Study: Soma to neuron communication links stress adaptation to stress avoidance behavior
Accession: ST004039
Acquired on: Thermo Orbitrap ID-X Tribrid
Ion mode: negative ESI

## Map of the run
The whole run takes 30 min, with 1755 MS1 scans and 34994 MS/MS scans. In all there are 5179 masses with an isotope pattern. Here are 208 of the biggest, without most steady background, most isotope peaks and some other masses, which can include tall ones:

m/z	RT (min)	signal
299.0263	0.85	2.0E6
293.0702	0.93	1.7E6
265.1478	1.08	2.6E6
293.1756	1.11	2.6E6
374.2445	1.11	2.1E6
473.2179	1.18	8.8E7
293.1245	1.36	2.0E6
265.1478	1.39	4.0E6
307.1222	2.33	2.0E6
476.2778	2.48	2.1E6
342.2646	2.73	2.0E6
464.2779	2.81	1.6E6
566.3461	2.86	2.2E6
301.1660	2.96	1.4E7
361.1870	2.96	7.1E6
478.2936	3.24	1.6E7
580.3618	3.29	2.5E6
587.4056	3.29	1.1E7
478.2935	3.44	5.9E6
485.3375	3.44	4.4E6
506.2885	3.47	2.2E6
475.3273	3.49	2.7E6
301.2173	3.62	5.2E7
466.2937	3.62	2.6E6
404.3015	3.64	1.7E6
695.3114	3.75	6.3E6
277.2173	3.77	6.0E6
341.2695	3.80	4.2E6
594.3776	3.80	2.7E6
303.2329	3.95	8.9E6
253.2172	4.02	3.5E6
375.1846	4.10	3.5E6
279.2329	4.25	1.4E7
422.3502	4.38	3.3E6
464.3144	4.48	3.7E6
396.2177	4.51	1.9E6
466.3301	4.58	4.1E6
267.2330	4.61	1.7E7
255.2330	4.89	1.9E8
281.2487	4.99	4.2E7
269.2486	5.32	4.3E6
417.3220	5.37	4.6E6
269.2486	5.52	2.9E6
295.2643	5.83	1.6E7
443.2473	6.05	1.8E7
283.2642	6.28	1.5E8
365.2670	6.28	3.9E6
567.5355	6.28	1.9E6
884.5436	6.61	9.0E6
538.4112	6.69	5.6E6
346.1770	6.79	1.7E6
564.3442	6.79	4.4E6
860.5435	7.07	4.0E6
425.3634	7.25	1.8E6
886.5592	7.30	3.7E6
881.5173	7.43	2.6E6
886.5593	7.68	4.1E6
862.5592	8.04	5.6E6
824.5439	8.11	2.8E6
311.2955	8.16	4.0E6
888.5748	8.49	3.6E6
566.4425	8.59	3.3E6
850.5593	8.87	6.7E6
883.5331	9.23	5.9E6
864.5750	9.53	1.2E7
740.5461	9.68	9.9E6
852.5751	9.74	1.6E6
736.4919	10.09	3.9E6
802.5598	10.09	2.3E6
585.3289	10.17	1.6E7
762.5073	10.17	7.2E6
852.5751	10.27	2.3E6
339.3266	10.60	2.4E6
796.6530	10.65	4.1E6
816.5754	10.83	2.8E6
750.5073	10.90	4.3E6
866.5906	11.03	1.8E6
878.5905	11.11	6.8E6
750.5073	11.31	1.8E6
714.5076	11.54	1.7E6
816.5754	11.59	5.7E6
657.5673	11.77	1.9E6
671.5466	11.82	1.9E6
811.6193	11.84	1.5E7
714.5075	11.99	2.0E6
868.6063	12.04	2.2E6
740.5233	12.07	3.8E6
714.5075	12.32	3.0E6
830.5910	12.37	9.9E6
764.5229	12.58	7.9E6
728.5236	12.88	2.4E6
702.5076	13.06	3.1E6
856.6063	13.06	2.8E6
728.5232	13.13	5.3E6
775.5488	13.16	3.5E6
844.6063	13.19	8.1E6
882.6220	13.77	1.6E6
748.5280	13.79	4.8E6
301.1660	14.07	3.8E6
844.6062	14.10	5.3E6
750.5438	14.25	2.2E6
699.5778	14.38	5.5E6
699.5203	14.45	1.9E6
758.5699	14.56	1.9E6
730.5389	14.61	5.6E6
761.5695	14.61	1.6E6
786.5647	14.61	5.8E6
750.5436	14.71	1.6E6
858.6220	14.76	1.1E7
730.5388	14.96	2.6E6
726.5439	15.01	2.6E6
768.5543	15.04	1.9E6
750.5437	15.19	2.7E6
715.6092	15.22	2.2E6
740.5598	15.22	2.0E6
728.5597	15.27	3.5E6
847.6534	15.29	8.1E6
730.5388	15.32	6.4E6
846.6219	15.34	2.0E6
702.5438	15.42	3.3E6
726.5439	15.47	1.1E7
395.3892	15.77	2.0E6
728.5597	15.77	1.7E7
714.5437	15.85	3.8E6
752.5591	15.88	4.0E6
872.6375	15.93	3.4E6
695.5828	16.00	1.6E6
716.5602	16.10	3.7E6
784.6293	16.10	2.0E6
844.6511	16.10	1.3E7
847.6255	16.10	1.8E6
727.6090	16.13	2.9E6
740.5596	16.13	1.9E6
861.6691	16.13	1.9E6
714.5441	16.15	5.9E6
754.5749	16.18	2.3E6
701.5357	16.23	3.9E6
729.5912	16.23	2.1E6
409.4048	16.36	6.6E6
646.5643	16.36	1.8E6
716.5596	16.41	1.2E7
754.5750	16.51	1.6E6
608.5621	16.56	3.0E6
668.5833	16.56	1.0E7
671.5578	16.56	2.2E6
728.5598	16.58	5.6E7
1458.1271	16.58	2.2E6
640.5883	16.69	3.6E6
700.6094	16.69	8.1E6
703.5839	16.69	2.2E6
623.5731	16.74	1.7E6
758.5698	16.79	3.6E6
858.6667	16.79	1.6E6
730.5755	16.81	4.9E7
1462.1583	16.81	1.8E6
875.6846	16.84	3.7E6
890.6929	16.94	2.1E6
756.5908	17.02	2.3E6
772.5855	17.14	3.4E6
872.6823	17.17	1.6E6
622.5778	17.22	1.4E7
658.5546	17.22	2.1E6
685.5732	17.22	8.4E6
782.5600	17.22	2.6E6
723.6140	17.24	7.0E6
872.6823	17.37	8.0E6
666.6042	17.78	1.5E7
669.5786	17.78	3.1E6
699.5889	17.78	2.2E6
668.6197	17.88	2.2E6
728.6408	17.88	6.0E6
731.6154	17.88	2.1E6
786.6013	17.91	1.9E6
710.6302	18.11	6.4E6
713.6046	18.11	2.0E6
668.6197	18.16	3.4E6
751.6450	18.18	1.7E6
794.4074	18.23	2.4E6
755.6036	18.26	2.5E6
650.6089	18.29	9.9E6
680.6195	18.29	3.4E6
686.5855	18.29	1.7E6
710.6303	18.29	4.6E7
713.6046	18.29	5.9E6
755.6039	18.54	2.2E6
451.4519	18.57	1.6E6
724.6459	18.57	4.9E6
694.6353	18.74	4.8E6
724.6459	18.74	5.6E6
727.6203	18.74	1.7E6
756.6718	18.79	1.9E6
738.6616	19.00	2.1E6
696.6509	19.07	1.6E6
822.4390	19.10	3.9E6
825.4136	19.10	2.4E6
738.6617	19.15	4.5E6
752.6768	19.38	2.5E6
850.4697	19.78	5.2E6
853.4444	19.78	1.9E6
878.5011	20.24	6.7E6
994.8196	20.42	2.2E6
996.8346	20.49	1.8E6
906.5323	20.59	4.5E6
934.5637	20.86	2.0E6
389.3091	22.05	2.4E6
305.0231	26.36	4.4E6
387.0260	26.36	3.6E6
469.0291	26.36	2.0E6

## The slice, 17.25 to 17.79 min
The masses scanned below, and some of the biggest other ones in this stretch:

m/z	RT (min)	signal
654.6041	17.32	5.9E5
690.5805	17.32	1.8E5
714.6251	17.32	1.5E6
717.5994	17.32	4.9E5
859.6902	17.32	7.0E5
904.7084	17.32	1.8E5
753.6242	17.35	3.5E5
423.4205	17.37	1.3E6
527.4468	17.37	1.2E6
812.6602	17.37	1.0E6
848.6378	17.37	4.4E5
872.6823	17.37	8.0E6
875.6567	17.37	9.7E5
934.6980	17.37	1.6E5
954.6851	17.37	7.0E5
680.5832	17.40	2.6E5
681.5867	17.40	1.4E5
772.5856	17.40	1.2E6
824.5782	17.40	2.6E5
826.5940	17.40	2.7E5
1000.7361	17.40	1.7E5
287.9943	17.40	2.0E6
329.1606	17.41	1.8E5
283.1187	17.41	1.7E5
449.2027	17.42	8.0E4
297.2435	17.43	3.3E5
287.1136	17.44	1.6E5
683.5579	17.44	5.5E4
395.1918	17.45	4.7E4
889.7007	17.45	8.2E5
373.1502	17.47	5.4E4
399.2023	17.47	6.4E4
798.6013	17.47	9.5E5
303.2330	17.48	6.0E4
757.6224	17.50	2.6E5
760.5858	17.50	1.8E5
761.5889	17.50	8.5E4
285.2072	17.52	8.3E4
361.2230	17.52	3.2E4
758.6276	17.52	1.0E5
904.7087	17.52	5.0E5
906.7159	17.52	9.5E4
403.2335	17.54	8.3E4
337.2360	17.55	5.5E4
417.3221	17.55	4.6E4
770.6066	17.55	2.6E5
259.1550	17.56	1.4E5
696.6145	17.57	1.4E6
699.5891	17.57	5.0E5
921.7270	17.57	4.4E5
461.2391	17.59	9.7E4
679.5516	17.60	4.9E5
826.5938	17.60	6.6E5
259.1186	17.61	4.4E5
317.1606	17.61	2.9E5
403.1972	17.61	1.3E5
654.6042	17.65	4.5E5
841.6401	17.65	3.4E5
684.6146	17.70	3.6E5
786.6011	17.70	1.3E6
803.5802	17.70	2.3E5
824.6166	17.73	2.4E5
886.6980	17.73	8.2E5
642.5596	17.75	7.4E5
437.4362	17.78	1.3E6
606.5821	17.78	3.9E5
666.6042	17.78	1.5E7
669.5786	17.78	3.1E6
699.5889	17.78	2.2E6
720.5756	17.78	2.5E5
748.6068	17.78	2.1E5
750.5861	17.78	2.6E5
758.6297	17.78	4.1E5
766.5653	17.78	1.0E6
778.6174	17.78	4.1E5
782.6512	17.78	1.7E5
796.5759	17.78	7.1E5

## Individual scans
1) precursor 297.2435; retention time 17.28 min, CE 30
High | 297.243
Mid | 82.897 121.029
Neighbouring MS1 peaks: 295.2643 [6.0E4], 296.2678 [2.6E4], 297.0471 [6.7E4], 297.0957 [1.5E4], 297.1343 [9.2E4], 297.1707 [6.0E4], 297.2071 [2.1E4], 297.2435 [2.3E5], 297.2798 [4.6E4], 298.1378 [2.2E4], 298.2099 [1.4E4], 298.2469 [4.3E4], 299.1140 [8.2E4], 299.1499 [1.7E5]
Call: Composition C18H33O3-; not identified further. A better scan would help confirm this. The spectrum may be mixed.

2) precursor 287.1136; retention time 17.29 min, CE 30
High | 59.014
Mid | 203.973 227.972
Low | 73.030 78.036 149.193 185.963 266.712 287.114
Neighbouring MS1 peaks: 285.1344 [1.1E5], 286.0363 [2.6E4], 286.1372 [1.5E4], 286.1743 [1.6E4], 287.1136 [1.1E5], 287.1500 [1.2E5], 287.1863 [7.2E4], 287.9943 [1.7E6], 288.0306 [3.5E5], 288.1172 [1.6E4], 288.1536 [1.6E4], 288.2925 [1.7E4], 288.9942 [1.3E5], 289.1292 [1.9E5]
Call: Best ion formula, uncertain: C13H19O7-. The spectrum may be mixed.
Peak formulas, by exact mass:
m/z 59.014 C2H3O2-
m/z 287.114 C13H19O7- (precursor)

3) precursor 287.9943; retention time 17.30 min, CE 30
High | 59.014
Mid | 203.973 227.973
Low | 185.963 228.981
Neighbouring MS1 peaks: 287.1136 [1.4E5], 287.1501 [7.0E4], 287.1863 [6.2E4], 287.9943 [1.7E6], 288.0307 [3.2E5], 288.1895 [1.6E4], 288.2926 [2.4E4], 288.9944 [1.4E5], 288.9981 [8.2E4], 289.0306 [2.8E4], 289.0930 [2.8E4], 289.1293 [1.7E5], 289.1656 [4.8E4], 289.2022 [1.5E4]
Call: Precursor loses C2H4O2 to 227.973. Formula candidates: C8H8N3O5P2-, score 0.55; C6H11NO8PS-, score 0.15. The first would be C8H9N3O5P2 as [M-H]-. Assuming C8H8N3O5P2-: peaks explained: 227.973 C6H4N3O3P2-, 203.973 C4H4N3O3P2-, 59.014 C2H3O2-. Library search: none.

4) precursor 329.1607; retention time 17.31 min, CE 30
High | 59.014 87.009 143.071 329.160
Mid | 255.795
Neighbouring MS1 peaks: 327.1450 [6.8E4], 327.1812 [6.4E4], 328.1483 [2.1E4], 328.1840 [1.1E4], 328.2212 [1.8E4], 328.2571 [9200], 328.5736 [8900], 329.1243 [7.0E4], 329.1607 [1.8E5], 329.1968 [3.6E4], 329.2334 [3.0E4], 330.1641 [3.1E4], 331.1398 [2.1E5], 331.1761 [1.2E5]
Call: Best ion formula, uncertain: C16H25O7-. A better scan would help confirm this.
Peak formulas, by exact mass:
m/z 59.014 C2H3O2-
m/z 87.009 C3H3O3-
m/z 143.071 C7H11O3- (C9H14O4 lost)
m/z 329.160 C16H25O7- (precursor)

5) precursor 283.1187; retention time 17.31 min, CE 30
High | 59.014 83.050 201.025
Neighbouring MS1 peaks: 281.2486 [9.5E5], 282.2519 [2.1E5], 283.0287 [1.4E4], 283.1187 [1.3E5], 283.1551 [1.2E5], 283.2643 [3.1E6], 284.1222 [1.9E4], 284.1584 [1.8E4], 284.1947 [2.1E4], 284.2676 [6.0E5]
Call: Composition C14H19O6-; not identified further. A better scan would help confirm this. The spectrum may be mixed.
Peak formulas, by exact mass:
m/z 59.014 C2H3O2-
m/z 83.050 C5H7O-

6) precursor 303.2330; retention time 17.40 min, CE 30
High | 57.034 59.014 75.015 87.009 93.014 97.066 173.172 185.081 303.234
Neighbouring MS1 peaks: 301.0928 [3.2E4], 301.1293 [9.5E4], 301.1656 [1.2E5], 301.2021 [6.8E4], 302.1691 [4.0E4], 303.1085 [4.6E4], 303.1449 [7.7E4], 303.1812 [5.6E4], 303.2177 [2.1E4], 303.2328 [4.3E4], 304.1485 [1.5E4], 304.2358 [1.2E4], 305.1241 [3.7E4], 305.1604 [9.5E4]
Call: Best ion formula, uncertain: C20H31O2-. May be an in-source fragment. The spectrum may be mixed.
Peak formulas, by exact mass:
m/z 57.034 C3H5O-
m/z 59.014 C2H3O2-
m/z 97.066 C6H9O-
m/z 303.234 C20H31O2- (precursor)

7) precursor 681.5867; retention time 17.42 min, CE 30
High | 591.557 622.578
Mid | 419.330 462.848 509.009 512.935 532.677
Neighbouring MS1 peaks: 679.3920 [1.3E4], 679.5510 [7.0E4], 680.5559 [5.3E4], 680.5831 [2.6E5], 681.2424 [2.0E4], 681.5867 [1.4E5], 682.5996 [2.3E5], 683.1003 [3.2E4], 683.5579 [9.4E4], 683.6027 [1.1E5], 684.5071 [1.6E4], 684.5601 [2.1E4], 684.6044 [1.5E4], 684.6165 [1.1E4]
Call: Reads as inorganic or metal-containing ion.

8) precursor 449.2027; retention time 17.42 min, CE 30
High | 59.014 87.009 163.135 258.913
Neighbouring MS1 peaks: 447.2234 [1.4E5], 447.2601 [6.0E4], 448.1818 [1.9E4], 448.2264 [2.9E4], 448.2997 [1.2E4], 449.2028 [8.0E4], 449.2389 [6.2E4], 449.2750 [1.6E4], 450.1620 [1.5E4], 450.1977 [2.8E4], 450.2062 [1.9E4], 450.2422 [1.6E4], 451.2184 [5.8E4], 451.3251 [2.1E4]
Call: Best ion formula, uncertain: C20H33O11-. Another ion of the same compound would help confirm this.
Peak formulas, by exact mass:
m/z 59.014 C2H3O2-
m/z 87.009 C3H3O3-
m/z 163.135 C8H19O3-

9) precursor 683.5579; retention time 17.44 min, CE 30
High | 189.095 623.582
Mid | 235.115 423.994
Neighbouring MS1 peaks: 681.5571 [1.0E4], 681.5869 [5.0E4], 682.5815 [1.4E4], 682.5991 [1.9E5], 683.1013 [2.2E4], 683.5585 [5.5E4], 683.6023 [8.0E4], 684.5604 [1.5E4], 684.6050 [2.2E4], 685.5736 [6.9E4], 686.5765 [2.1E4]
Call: Reads as inorganic or metal-containing ion. A better scan would help confirm this. The spectrum may be mixed.

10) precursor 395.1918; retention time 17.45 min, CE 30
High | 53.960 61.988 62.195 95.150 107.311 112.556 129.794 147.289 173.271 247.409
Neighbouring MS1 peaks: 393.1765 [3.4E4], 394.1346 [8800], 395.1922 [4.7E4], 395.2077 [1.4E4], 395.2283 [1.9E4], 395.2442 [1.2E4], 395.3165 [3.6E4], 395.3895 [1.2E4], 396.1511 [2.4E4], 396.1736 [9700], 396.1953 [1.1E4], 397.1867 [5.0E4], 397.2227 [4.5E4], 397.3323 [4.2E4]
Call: Best ion formula, uncertain: C17H31O10-. Another ion of the same compound would help confirm this. Much of the strong signal is not assigned to this ion. The spectrum may be mixed.

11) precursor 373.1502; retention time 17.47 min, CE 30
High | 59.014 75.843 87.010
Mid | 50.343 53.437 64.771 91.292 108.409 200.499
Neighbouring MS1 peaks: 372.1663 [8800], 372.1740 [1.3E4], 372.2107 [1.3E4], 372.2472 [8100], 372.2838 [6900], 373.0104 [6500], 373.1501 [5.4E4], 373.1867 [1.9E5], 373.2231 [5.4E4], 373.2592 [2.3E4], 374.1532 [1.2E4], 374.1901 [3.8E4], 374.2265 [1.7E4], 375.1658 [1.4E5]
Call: Best ion formula, uncertain: C17H25O9-. A better scan would help confirm this. Much of the strong signal is not assigned to this ion. The spectrum may be mixed.

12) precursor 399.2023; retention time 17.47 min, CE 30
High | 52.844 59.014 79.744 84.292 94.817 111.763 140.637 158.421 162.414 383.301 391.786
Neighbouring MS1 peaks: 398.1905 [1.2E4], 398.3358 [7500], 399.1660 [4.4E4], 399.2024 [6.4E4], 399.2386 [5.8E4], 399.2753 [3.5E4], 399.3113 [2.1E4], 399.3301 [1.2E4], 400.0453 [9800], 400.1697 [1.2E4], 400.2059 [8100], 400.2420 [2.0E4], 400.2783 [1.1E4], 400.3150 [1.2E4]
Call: Best ion formula, uncertain: C20H31O8-. Much of the strong signal is not assigned to this ion. The spectrum may be mixed.

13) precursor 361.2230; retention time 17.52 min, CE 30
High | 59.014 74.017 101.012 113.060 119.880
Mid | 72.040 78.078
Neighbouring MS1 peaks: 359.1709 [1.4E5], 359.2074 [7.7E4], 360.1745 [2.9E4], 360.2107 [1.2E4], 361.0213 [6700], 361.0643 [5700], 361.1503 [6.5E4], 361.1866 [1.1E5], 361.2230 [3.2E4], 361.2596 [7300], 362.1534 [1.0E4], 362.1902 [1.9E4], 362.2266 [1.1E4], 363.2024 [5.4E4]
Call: Composition C18H33O7-; not identified further. A better scan would help confirm this. The spectrum may be mixed.
Peak formulas, by exact mass:
m/z 59.014 C2H3O2-
m/z 113.060 C6H9O2-

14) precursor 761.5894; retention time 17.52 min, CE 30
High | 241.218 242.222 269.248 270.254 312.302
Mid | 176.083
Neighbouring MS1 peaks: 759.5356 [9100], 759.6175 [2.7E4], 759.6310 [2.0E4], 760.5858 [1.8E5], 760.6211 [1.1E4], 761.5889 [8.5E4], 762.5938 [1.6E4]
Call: Probably PE 37:0, C42H84NO8P, as [M-H]-. What was isolated is the M+1 isotope of that ion.

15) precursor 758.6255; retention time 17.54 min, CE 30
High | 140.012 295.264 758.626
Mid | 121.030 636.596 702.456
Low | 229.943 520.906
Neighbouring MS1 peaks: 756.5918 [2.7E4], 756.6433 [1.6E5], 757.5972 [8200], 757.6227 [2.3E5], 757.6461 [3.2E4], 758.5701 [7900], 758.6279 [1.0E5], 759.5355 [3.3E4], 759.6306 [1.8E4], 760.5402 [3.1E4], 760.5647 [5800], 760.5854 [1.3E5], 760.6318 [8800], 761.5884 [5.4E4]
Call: Tentatively the lipid PE-Cer 41:1;O2 (C43H87N2O6P, [M-H]-). What was isolated is the M+1 isotope of that ion.

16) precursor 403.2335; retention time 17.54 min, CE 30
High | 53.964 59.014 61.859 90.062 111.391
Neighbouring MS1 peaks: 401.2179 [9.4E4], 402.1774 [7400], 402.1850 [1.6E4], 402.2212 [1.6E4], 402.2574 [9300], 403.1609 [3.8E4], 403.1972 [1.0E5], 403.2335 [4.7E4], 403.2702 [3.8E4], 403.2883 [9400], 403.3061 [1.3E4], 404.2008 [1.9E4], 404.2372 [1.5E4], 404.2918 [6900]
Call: Composition C20H35O8-; not identified further. The spectrum may be mixed.
Peak formulas, by exact mass:
m/z 59.014 C2H3O2-

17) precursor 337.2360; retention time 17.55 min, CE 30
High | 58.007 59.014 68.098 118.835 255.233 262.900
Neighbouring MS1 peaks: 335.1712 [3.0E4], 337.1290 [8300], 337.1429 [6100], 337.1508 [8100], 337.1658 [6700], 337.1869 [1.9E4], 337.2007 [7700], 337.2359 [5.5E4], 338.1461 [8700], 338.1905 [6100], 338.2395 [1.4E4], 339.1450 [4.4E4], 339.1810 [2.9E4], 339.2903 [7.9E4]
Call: Best ion formula, uncertain: C18H34NaO4-. Another ion of the same compound would help confirm this. The spectrum may be mixed.
Peak formulas, by exact mass:
m/z 59.014 C2H3O2-
m/z 255.233 C16H31O2- (C2H3NaO2 lost)

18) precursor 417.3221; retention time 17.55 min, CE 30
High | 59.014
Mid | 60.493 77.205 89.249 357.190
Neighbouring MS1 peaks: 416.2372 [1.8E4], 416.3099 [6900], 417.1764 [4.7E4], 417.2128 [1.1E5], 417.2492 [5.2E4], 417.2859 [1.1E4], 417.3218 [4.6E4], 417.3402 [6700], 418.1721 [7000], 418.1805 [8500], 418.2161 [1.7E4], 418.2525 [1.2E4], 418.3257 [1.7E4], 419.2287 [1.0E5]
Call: Best ion formula, uncertain: C23H45O6-. A better scan would help confirm this. The spectrum may be mixed.
Peak formulas, by exact mass:
m/z 59.014 C2H3O2-

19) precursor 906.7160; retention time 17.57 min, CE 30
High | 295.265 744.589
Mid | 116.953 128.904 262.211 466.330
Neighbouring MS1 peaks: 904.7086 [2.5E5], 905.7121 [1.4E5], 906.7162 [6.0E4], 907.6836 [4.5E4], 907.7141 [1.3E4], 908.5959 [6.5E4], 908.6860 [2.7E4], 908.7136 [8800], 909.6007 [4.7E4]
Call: Tentatively the lipid HexCer 42:0;O4 (C48H95NO10, [M+CH3COO]-). What was isolated is the M+2 isotope of that ion.

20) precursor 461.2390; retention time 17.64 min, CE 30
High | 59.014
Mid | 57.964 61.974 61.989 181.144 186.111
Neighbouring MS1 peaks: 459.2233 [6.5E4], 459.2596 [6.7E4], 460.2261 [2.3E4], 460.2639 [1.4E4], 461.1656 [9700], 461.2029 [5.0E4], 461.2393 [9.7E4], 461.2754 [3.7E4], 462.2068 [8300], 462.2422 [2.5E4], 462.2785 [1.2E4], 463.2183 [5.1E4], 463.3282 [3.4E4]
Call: Best ion formula, uncertain: C22H37O10-. The spectrum may be mixed.
Peak formulas, by exact mass:
m/z 59.014 C2H3O2-

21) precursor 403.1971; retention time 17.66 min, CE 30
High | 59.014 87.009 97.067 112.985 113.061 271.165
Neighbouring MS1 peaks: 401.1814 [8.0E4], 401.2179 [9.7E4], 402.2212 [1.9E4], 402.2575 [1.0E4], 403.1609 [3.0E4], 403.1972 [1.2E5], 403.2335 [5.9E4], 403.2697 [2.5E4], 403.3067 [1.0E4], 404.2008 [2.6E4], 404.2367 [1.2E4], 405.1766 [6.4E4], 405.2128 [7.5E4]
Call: Composition C19H31O9-; not identified further.
Peak formulas, by exact mass:
m/z 59.014 C2H3O2-
m/z 87.009 C3H3O3-
m/z 97.067 C6H9O-
m/z 113.061 C6H9O2-

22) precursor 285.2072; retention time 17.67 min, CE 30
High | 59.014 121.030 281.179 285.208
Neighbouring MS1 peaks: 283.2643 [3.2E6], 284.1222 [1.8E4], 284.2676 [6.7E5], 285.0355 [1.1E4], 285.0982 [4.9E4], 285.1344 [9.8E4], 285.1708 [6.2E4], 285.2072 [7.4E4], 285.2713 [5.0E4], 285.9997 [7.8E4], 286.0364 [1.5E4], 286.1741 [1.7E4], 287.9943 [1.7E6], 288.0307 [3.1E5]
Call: Composition C16H29O4-; not identified further.
Peak formulas, by exact mass:
m/z 59.014 C2H3O2-
m/z 121.030 C7H5O2-
m/z 285.208 C16H29O4- (precursor)

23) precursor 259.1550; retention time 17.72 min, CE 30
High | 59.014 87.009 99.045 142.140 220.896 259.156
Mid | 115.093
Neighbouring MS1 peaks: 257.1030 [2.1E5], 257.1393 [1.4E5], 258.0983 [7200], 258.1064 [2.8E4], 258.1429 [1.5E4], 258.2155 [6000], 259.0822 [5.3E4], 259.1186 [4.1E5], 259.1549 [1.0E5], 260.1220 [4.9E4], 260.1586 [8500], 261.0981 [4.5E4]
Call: Composition C13H23O5-; not identified further.
Peak formulas, by exact mass:
m/z 59.014 C2H3O2-
m/z 87.009 C3H3O3- (C10H20O2 lost)
m/z 99.045 C5H7O2- (C8H16O3 lost)
m/z 259.156 C13H23O5- (precursor)

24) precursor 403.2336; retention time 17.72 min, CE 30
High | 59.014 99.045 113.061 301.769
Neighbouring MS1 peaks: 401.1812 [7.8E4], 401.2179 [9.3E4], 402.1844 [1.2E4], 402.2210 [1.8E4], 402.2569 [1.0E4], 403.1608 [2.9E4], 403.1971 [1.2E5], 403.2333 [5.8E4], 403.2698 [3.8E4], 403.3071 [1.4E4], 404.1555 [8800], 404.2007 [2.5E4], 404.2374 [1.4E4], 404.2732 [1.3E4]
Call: Composition C20H35O8-; not identified further.
Peak formulas, by exact mass:
m/z 59.014 C2H3O2-
m/z 99.045 C5H7O2-
m/z 113.061 C6H9O2-

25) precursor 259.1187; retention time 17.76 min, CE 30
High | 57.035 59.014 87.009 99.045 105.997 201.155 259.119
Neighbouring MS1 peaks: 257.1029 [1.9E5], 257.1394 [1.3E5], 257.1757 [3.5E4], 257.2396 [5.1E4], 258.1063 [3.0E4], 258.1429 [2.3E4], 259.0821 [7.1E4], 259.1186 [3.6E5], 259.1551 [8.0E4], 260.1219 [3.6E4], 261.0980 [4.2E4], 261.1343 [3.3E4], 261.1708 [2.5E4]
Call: Composition C12H19O6-; not identified further.
Peak formulas, by exact mass:
m/z 57.035 C3H5O-
m/z 59.014 C2H3O2-
m/z 87.009 C3H3O3- (C9H16O3 lost)
m/z 99.045 C5H7O2- (C7H12O4 lost)
m/z 259.119 C12H19O6- (precursor)

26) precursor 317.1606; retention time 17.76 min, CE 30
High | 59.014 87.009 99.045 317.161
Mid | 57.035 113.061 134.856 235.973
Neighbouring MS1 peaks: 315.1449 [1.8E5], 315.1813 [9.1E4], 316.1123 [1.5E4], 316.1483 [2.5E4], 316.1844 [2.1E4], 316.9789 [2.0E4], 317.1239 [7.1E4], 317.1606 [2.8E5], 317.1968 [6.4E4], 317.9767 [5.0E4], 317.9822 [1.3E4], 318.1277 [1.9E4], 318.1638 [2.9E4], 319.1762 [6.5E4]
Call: Composition C15H25O7-; not identified further.
Peak formulas, by exact mass:
m/z 57.035 C3H5O-
m/z 59.014 C2H3O2-
m/z 87.009 C3H3O3-
m/z 99.045 C5H7O2-
m/z 113.061 C6H9O2-
m/z 317.161 C15H25O7- (precursor)

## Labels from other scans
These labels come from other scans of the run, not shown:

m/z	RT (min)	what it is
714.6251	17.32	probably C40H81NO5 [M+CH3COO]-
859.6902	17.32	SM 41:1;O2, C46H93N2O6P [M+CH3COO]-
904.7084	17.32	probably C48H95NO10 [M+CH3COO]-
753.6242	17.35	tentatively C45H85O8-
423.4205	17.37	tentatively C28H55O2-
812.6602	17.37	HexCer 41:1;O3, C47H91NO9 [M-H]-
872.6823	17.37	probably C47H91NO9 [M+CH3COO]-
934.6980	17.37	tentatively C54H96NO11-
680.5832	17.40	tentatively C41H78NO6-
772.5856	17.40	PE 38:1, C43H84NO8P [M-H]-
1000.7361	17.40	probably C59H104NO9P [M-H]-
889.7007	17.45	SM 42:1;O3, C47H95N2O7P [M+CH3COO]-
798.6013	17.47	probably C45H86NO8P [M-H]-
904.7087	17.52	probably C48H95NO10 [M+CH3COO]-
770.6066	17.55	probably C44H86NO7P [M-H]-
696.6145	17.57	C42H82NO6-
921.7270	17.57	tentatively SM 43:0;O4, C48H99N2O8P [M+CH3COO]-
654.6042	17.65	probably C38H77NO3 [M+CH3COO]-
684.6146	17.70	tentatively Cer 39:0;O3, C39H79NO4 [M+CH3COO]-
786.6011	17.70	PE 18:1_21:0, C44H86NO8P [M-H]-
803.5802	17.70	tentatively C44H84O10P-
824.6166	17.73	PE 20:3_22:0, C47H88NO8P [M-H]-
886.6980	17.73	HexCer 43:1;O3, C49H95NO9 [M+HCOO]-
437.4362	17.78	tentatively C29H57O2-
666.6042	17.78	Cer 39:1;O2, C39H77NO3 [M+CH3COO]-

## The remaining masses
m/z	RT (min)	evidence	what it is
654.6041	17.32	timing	probably [M-H]- of the molecule that gives 714.6251 (C40H81NO5)
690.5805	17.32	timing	probably [M+Cl]- of the molecule that gives 714.6251 (C40H81NO5)
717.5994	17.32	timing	probably [M+NO3]- of the molecule that gives 714.6251 (C40H81NO5)
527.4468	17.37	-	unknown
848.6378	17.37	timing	probably [M+Cl]- of the molecule that gives 812.6602 (HexCer 41:1;O3)
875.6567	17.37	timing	probably [M+NO3]- of the molecule that gives 812.6602 (HexCer 41:1;O3)
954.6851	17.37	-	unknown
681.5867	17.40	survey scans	probably an isotope peak of 680.5832
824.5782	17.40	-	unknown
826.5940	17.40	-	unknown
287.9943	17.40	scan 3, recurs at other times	unknown (perhaps background, or a peak's tail)
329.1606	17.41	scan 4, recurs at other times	tentatively C16H25O7- (perhaps background, or a peak's tail)
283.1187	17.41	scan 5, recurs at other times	probably C14H19O6- (the spectrum may be mixed) (perhaps background, or a peak's tail)
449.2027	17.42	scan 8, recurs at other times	tentatively C20H33O11- (perhaps background, or a peak's tail)
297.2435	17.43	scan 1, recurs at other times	probably C18H33O3- (the spectrum may be mixed) (perhaps background, or a peak's tail)
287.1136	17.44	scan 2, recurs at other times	tentatively C13H19O7- (the spectrum may be mixed) (perhaps background, or a peak's tail)
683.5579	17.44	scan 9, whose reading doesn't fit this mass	unknown
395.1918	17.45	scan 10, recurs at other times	tentatively C17H31O10- (the spectrum may be mixed) (perhaps background, or a peak's tail)
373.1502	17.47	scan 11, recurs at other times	tentatively C17H25O9- (the spectrum may be mixed) (perhaps background, or a peak's tail)
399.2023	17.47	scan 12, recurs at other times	tentatively C20H31O8- (the spectrum may be mixed) (perhaps background, or a peak's tail)
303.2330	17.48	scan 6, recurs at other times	tentatively C20H31O2- (the spectrum may be mixed) (perhaps background, or a peak's tail)
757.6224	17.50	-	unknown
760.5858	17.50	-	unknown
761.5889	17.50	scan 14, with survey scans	probably an isotope peak of 760.5858
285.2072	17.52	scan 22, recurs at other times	C16H29O4- (perhaps background, or a peak's tail)
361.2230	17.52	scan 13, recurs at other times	probably C18H33O7- (the spectrum may be mixed) (perhaps background, or a peak's tail)
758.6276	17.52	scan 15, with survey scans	probably an isotope peak of 757.6224
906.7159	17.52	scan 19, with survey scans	probably an isotope peak of 904.7087
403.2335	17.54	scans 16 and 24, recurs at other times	C20H35O8- (the spectrum may be mixed) (perhaps background, or a peak's tail)
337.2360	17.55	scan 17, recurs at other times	tentatively C18H34NaO4- (the spectrum may be mixed) (perhaps background, or a peak's tail)
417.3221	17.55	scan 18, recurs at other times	tentatively C23H45O6- (the spectrum may be mixed) (perhaps background, or a peak's tail)
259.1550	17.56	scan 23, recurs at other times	C13H23O5- (perhaps background, or a peak's tail)
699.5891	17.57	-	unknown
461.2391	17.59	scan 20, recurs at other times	tentatively C22H37O10- (the spectrum may be mixed) (perhaps background, or a peak's tail)
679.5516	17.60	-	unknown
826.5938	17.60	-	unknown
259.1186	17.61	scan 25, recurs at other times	C12H19O6- (perhaps background, or a peak's tail)
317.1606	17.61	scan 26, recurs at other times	C15H25O7- (perhaps background, or a peak's tail)
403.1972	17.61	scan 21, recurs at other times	C19H31O9- (perhaps background, or a peak's tail)
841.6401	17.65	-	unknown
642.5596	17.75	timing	probably [M+Cl]- of the molecule that gives 666.6042 (Cer 39:1;O2)
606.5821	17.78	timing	probably [M-H]- of the molecule that gives 666.6042 (Cer 39:1;O2)
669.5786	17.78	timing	probably [M+NO3]- of the molecule that gives 666.6042 (Cer 39:1;O2)
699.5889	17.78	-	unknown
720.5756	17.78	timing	probably [M+CF3COO]- of the molecule that gives 666.6042 (Cer 39:1;O2)
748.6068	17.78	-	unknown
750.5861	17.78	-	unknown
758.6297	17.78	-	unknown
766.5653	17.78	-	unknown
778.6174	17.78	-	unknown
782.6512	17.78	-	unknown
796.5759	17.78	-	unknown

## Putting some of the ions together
- At 17.32 min, 4 masses probably come from one molecule, C40H81NO5: 714.6251 [M+CH3COO]-, 654.6041 [M-H]-, 690.5805 [M+Cl]- and 717.5994 [M+NO3]-.
- At 17.37 min, 3 masses probably come from one molecule, HexCer 41:1;O3 (C47H91NO9): 812.6602 [M-H]-, 848.6378 [M+Cl]- and 875.6567 [M+NO3]-.
- At 17.78 min, 5 masses probably come from one molecule, Cer 39:1;O2 (C39H77NO3): 666.6042 [M+CH3COO]-, 606.5821 [M-H]-, 642.5596 [M+Cl]-, 669.5786 [M+NO3]- and 720.5756 [M+CF3COO]-.